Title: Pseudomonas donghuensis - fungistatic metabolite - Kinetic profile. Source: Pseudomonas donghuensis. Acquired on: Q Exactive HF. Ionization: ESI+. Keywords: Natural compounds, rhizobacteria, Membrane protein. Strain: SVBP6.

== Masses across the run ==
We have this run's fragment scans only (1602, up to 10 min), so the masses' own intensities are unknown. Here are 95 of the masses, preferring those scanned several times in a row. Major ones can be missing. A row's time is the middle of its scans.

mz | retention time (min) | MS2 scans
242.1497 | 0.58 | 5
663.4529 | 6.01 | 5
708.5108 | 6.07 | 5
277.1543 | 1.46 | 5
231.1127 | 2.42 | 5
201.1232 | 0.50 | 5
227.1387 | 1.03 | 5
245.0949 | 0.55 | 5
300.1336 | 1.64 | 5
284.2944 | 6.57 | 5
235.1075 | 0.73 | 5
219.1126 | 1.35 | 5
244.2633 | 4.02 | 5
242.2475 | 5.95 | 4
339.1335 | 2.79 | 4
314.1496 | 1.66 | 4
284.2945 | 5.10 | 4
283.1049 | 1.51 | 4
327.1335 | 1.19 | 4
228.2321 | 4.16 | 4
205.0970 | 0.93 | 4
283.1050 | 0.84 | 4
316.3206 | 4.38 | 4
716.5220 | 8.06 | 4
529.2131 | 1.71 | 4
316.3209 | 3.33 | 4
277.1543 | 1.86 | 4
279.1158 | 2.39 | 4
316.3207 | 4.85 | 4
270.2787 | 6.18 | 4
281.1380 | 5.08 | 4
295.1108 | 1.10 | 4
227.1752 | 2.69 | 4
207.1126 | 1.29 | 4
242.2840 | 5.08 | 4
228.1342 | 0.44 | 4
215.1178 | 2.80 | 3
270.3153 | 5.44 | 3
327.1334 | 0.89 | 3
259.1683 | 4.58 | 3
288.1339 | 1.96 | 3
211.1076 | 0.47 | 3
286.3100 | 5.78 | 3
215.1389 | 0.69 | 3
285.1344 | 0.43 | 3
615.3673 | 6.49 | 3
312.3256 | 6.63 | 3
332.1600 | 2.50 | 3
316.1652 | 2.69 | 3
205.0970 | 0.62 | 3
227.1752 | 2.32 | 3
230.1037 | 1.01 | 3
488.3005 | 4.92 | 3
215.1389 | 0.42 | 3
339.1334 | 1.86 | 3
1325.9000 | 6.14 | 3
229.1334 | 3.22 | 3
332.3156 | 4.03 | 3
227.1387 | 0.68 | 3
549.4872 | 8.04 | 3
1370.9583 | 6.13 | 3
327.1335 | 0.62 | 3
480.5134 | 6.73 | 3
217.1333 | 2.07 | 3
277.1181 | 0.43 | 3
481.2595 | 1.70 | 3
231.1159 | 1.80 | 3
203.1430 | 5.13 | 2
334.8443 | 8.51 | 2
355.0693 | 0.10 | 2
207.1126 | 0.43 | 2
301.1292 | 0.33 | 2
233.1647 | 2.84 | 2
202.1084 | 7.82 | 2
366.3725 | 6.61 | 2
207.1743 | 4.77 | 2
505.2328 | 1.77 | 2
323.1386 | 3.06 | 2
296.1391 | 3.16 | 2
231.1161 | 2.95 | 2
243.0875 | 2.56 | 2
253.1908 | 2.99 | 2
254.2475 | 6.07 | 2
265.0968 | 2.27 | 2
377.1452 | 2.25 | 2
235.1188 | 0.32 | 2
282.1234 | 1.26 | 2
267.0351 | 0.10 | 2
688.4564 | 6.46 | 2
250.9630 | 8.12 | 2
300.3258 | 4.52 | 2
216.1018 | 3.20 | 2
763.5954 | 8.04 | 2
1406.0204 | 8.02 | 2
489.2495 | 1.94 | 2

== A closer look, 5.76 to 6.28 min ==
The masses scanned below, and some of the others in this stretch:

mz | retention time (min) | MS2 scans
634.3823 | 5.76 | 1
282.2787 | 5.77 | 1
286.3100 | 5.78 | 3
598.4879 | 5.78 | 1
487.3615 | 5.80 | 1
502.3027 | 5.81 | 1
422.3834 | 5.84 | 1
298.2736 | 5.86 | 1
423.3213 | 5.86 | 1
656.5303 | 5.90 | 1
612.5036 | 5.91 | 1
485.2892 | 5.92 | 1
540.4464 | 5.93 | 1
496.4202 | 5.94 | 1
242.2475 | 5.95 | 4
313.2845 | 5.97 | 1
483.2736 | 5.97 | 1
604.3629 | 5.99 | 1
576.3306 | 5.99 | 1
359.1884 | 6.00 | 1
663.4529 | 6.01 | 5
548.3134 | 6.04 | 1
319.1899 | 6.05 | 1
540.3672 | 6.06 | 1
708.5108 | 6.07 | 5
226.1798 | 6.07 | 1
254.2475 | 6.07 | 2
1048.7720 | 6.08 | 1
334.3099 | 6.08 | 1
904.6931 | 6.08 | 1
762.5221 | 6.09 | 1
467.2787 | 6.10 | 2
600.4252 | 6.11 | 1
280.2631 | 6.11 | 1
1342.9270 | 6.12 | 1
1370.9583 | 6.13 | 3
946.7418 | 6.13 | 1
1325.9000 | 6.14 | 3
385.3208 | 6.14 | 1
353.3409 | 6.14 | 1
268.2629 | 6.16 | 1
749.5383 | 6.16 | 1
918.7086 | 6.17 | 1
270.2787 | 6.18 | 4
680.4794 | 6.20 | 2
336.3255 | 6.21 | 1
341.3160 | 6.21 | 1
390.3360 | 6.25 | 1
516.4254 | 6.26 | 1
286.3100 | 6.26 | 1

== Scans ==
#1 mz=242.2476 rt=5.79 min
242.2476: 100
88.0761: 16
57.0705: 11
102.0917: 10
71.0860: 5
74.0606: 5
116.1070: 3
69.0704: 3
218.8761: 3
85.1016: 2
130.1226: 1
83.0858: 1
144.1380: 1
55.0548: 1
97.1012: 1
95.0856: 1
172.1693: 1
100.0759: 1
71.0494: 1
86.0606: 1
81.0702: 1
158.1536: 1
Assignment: Tentatively Pentadecanamide, CCCCCCCCCCCCCCC(N)=O or a related isomer (C15H31NO, [M+H]+). (p = 0.53). Likely class: Fatty Acyls.
Structure candidates for C15H31NO [M+H]+, most likely first:
Pentadecanamide, CCCCCCCCCCCCCCC(N)=O, p=0.29
not listed, p=0.71
Peaks:
55.0548: C4H7+
57.0705: C4H9+
69.0704: C5H9+
71.0494: C4H7O+
71.0860: C5H11+
74.0606: C3H8NO+
81.0702: C6H9+
83.0858: C6H11+
85.1016: C6H13+
86.0606: C4H8NO+
88.0761: C4H10NO+
95.0856: C7H11+
97.1012: C7H13+
100.0759: C5H10NO+
102.0917: C5H12NO+
116.1070: C6H14NO+
130.1226: C7H16NO+
144.1380: C8H18NO+ loss of C7H14
158.1536: C9H20NO+ loss of C6H12
172.1693: C10H22NO+ loss of C5H10
242.2476: precursor

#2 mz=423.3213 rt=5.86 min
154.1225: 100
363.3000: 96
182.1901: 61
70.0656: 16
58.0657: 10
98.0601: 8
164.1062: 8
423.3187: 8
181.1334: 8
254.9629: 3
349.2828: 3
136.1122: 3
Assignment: Best ion formula, uncertain: C24H43N2O4+. (p = 0.79).
Peaks:
58.0657: C3H8N+
70.0656: C4H8N+
98.0601: C5H8NO+
154.1225: C9H16NO+
164.1062: C10H14NO+
181.1334: C10H17N2O+
182.1901: C12H24N+
363.3000: C22H39N2O2+ loss of C2H4O2
423.3187: precursor

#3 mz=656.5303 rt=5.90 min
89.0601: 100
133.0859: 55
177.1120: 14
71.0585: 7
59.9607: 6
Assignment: Tentatively CCCCCCCCCCCCCCCCOCCOCCOCCOCCOCCOCCOCCOCCOCCO or a related isomer (C34H70O10, [M+NH4]+). (p = 0.51). Likely class: Organooxygen compounds.
Structure candidates for C34H70O10 [M+NH4]+, most likely first:
CCCCCCCCCCCCCCCCOCCOCCOCCOCCOCCOCCOCCOCCOCCO, p=0.26
CCCCCCCCOCCOCCOCCOCCOCCOCCOCCOCCOCCOCCCCCCCC, p=0.04
CCCCCCCCCCOCCOCCOCCOCCOCCOCCOCCOCCOCCOCCCCCC, p=0.04
not listed, p=0.66

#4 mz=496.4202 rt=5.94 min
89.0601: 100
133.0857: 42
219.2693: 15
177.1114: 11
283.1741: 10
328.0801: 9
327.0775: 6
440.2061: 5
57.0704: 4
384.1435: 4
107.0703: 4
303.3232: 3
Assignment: Best ion formula, uncertain: C26H58NO7+. The call may need more than this one scan. (p = 0.78).
Structure candidates for C26H54O7 [M+NH4]+, most likely first:
3,6,9,12,15,18-Hexaoxadotriacontan-1-ol, CCCCCCCCCCCCCCOCCOCCOCCOCCOCCOCCO, p=0.20
CCCCCCCCCCCCC(C)OCCOCCOCCOCCOCCOCCO (in silico), p=0.03
not listed, p=0.77
Peaks:
57.0704: C4H9+

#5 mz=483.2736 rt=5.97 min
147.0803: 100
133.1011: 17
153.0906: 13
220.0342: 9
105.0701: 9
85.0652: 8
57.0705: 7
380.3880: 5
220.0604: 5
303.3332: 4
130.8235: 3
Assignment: Ion formula C29H39O6+; adduct and structure open. This scan alone may not settle the call. (p = 0.95).
Peaks:
57.0705: C4H9+
85.0652: C5H9O+
105.0701: C8H9+
133.1011: C10H13+
147.0803: C10H11O+
153.0906: C9H13O2+

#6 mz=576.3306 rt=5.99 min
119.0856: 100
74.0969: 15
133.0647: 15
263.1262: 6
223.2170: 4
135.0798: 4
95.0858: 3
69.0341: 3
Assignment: Low-mass fragments fit 119.0856 C9H11+, 74.0969 C4H12N+.

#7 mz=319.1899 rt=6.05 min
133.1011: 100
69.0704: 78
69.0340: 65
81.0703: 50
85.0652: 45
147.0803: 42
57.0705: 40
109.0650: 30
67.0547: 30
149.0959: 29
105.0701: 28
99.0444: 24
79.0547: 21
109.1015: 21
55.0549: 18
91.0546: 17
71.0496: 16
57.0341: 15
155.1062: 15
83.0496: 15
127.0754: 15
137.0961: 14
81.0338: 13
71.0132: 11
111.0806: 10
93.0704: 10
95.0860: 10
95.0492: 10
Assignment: C19H27O4+; most likely C19H26O4 as [M+H]+. No structure assigned. (p = 0.91).
Peaks:
55.0549: C4H7+
57.0341: C3H5O+
57.0705: C4H9+
67.0547: C5H7+
69.0340: C4H5O+
69.0704: C5H9+
71.0132: C3H3O2+
71.0496: C4H7O+
79.0547: C6H7+
81.0338: C5H5O+
81.0703: C6H9+
83.0496: C5H7O+
85.0652: C5H9O+
91.0546: C7H7+
93.0704: C7H9+
95.0492: C6H7O+
95.0860: C7H11+
99.0444: C5H7O2+
105.0701: C8H9+
109.0650: C7H9O+
109.1015: C8H13+
111.0806: C7H11O+
127.0754: C7H11O2+
133.1011: C10H13+
137.0961: C9H13O+
147.0803: C10H11O+
149.0959: C10H13O+
155.1062: C9H15O2+

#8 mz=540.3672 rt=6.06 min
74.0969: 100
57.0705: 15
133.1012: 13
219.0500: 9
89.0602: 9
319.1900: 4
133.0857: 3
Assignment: Best ion formula, uncertain: C33H50NO5+. The call may need more than this one scan. (p = 0.57).
Structure candidates for C33H49NO5 [M+H]+, most likely first:
Phe-DCA, CC(CCC(=O)NC(Cc1ccccc1)C(=O)O)C1CCC2C3CCC4CC(O)CCC4(C)C3CC(O)C12C, p=0.12
not listed, p=0.88
Peaks:
57.0705: C4H9+
74.0969: C4H12N+
133.1012: C10H13+

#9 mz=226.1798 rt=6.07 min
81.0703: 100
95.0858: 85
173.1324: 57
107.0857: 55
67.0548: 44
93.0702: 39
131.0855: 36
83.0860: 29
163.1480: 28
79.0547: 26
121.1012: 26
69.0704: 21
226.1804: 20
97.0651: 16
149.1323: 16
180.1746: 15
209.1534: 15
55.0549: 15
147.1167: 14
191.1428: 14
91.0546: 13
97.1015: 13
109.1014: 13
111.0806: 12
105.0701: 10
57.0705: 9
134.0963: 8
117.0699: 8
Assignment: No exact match. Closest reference: Brassylic acid, O=C(O)CCCCCCCCCCCC(=O)O ([M+H-H2O]+ 227.1642), shifted by -0.9840 (+HN -O). Ion formula C13H24NO2+. Probably O replaced by NH (such as acid to amide); the site is not known. The link is tentative.
Peaks:
79.0547: C6H7+
81.0703: C6H9+
83.0860: C6H11+
91.0546: C7H7+
93.0702: C7H9+
95.0858: C7H11+
97.0651: C6H9O+
97.1015: C7H13+
105.0701: C8H9+
107.0857: C8H11+
109.1014: C8H13+
111.0806: C7H11O+
117.0699: C9H9+
121.1012: C9H13+
131.0855: C10H11+
147.1167: C11H15+
149.1323: C11H17+ loss of C2H7NO2
163.1480: C12H19+ loss of CH5NO2
173.1324: C13H17+ loss of 2 H2O + NH3
180.1746: C12H22N+ loss of CH2O2
191.1428: C13H19O+ loss of H2O + NH3
209.1534: C13H21O2+ loss of NH3
226.1804: precursor

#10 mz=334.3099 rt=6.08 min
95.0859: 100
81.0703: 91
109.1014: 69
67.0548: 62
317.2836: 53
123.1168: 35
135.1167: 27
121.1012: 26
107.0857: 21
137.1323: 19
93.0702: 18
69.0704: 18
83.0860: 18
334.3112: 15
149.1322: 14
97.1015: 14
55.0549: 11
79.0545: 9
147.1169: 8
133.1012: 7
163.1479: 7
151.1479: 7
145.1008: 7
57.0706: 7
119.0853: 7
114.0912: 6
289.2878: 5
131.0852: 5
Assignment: Ion formula C22H40NO+; adduct and structure open. (p = 1.00). Likely class: Fatty Acyls.
Peaks:
55.0549: C4H7+
57.0706: C4H9+
67.0548: C5H7+
69.0704: C5H9+
79.0545: C6H7+
81.0703: C6H9+
83.0860: C6H11+
93.0702: C7H9+
95.0859: C7H11+
97.1015: C7H13+
107.0857: C8H11+
109.1014: C8H13+
114.0912: C6H12NO+
119.0853: C9H11+
121.1012: C9H13+
123.1168: C9H15+
131.0852: C10H11+
133.1012: C10H13+
135.1167: C10H15+
137.1323: C10H17+
145.1008: C11H13+
147.1169: C11H15+
149.1322: C11H17+
151.1479: C11H19+
163.1479: C12H19+
317.2836: C22H37O+ loss of NH3
334.3112: precursor

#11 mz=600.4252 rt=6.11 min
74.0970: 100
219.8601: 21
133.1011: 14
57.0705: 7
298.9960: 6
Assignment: Best ion formula, uncertain: C36H58NO6+. (p = 0.71).
Peaks:
57.0705: C4H9+
74.0970: C4H12N+
133.1011: C10H13+

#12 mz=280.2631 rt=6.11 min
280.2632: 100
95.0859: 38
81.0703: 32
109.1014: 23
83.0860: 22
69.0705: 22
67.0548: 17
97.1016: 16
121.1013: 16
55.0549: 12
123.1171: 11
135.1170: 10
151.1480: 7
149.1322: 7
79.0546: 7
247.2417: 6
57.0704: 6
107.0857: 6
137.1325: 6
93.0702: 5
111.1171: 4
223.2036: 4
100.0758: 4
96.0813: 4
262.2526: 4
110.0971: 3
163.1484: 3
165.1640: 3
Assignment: Tentatively the lipid FA 18:2 amide (C18H33NO, [M+H]+). (p = 0.63).
Peaks:
55.0549: C4H7+
57.0704: C4H9+
67.0548: C5H7+
69.0705: C5H9+
79.0546: C6H7+
81.0703: C6H9+
83.0860: C6H11+
93.0702: C7H9+
95.0859: C7H11+
96.0813: C6H10N+
97.1016: C7H13+
100.0758: C5H10NO+
107.0857: C8H11+
109.1014: C8H13+
110.0971: C7H12N+
111.1171: C8H15+
121.1013: C9H13+
123.1171: C9H15+
135.1170: C10H15+
137.1325: C10H17+
149.1322: C11H17+
151.1480: C11H19+
163.1484: C12H19+
165.1640: C12H21+
262.2526: C18H32N+ loss of H2O
280.2632: precursor

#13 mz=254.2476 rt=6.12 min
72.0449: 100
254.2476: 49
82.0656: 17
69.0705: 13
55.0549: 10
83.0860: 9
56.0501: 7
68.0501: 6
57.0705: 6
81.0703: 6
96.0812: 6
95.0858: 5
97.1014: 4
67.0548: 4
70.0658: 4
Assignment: C16H32NO+; most likely C16H31NO as [M+H]+. No structure assigned. (p = 0.94).
Structure candidates for C16H31NO [M+H]+, most likely first:
CCCCCCCCCCCCCC=CC=NO (in silico), p=0.21
not listed, p=0.79
Peaks:
55.0549: C4H7+
56.0501: C3H6N+
57.0705: C4H9+
67.0548: C5H7+
68.0501: C4H6N+
69.0705: C5H9+
72.0449: C3H6NO+
81.0703: C6H9+
82.0656: C5H8N+
83.0860: C6H11+
95.0858: C7H11+
96.0812: C6H10N+
97.1014: C7H13+
254.2476: precursor

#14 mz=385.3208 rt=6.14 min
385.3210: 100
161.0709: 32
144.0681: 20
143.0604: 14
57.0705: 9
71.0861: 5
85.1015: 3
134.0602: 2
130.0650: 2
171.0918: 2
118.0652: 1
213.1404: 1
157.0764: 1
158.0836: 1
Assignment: C25H41N2O+; most likely C25H40N2O as [M+H]+. No structure assigned. (p = 0.76).
Peaks:
57.0705: C4H9+
71.0861: C5H11+
85.1015: C6H13+
118.0652: C8H8N+
130.0650: C9H8N+
134.0602: C8H8NO+
143.0604: C9H7N2+
144.0681: C9H8N2+•
161.0709: C9H9N2O+
171.0918: C11H11N2+
385.3210: precursor

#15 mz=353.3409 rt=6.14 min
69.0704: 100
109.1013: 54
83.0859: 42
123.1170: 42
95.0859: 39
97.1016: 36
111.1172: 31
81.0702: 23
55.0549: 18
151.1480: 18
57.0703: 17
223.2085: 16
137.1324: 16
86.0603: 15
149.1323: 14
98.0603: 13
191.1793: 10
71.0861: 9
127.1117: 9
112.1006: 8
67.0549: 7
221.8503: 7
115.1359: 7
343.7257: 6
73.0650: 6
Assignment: C23H45O2+; most likely C23H44O2 as [M+H]+. No structure assigned. (p = 0.86).
Peaks:
55.0549: C4H7+
57.0703: C4H9+
67.0549: C5H7+
69.0704: C5H9+
71.0861: C5H11+
73.0650: C4H9O+
81.0702: C6H9+
83.0859: C6H11+
95.0859: C7H11+
97.1016: C7H13+
109.1013: C8H13+
111.1172: C8H15+
123.1170: C9H15+
127.1117: C8H15O+
137.1324: C10H17+
149.1323: C11H17+
151.1480: C11H19+
191.1793: C14H23+

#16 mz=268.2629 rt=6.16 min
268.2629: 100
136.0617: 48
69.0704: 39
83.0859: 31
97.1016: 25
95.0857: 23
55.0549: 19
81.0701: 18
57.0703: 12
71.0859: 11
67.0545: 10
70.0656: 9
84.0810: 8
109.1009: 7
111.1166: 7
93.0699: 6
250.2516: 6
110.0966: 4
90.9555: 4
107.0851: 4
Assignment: Best ion formula, uncertain: C17H34NO+. (p = 0.53).
Peaks:
55.0549: C4H7+
57.0703: C4H9+
67.0545: C5H7+
69.0704: C5H9+
70.0656: C4H8N+
71.0859: C5H11+
81.0701: C6H9+
83.0859: C6H11+
84.0810: C5H10N+
93.0699: C7H9+
95.0857: C7H11+
97.1016: C7H13+
107.0851: C8H11+
109.1009: C8H13+
110.0966: C7H12N+
111.1166: C8H15+
268.2629: precursor

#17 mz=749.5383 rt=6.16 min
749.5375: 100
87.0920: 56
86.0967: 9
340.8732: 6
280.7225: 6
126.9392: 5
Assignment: Low-mass fragments fit 87.0920 C4H11N2+, 86.0967 C5H12N+. Commonly read as 86.0967 (leucine or isoleucine immonium), though other structures fit.

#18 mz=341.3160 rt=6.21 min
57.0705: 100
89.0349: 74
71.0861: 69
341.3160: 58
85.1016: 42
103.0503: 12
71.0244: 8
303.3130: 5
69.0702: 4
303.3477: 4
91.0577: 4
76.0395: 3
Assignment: C20H41N2O2+; most likely C20H40N2O2 as [M+H]+. No structure assigned. (p = 0.95).
Peaks:
57.0705: C4H9+
69.0702: C5H9+
71.0244: C2H3N2O+
71.0861: C5H11+
85.1016: C6H13+
89.0349: C2H5N2O2+
103.0503: C3H7N2O2+
341.3160: precursor

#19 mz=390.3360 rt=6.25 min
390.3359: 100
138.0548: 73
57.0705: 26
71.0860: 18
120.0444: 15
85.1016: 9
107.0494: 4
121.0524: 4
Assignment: C25H44NO2+; most likely C25H43NO2 as [M+H]+. No structure assigned. (p = 0.90).
Peaks:
57.0705: C4H9+
71.0860: C5H11+
85.1016: C6H13+
107.0494: C7H7O+
120.0444: C7H6NO+
138.0548: C7H8NO2+
390.3359: precursor

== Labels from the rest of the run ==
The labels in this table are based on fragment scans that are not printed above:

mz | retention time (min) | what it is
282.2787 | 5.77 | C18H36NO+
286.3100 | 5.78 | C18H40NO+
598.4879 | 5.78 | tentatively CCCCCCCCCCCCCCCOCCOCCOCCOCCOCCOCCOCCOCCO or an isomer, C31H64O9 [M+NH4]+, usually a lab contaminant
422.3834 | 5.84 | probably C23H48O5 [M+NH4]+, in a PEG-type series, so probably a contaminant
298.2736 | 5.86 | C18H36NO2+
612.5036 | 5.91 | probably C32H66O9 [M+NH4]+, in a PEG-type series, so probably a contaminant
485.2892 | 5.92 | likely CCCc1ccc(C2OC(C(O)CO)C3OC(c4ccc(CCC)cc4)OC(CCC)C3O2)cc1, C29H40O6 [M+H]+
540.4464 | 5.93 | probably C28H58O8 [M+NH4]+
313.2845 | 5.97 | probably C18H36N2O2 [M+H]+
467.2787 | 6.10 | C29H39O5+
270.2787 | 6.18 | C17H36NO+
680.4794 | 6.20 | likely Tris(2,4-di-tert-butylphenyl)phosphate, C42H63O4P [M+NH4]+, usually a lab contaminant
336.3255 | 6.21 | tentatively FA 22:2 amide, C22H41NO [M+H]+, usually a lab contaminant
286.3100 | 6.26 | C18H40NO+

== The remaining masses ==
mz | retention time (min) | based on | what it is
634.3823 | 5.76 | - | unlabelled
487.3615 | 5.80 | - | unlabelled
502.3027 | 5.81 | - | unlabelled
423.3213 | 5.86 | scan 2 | tentatively C24H43N2O4+
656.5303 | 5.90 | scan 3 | tentatively CCCCCCCCCCCCCCCCOCCOCCOCCOCCOCCOCCOCCOCCOCCO or an isomer, C34H70O10 [M+NH4]+, usually a lab contaminant
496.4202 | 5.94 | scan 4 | tentatively C26H58NO7+
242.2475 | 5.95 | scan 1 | tentatively Pentadecanamide or an isomer, C15H31NO [M+H]+
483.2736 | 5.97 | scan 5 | probably C29H39O6+
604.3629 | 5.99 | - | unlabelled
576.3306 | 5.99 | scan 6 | unlabelled
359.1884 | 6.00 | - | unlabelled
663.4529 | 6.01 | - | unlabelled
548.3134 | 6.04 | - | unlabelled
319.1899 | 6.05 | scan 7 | probably C19H26O4 [M+H]+
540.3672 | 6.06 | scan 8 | tentatively C33H50NO5+
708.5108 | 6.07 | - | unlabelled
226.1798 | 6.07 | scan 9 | C13H24NO2+
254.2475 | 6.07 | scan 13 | probably C16H31NO [M+H]+
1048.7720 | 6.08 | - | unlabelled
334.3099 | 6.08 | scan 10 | C22H40NO+
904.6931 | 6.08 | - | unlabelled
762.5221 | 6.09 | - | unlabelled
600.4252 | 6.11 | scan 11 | tentatively C36H58NO6+
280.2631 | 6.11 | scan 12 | tentatively FA 18:2 amide, C18H33NO [M+H]+
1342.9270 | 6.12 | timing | probably [2M+NH4]+ of the molecule that gives 680.4794 (likely Tris(2,4-di-tert-butylphenyl)phosphate), usually a lab contaminant
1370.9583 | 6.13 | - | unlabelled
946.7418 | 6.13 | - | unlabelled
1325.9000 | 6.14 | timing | probably [2M+H]+ of the molecule that gives 680.4794 (likely Tris(2,4-di-tert-butylphenyl)phosphate), usually a lab contaminant
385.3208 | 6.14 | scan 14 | probably C25H40N2O [M+H]+
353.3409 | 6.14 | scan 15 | probably C23H44O2 [M+H]+
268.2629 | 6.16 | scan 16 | tentatively C17H34NO+
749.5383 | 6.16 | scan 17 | unlabelled
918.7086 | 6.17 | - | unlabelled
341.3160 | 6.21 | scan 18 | probably C20H40N2O2 [M+H]+
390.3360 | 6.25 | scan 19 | probably C25H43NO2 [M+H]+
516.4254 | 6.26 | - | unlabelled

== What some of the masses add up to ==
- At 6.20 min, 3 masses probably come from one molecule, likely Tris(2,4-di-tert-butylphenyl)phosphate (C42H63O4P), usually a lab contaminant: 680.4794 [M+NH4]+, 1325.9000 [2M+H]+ and 1342.9270 [2M+NH4]+.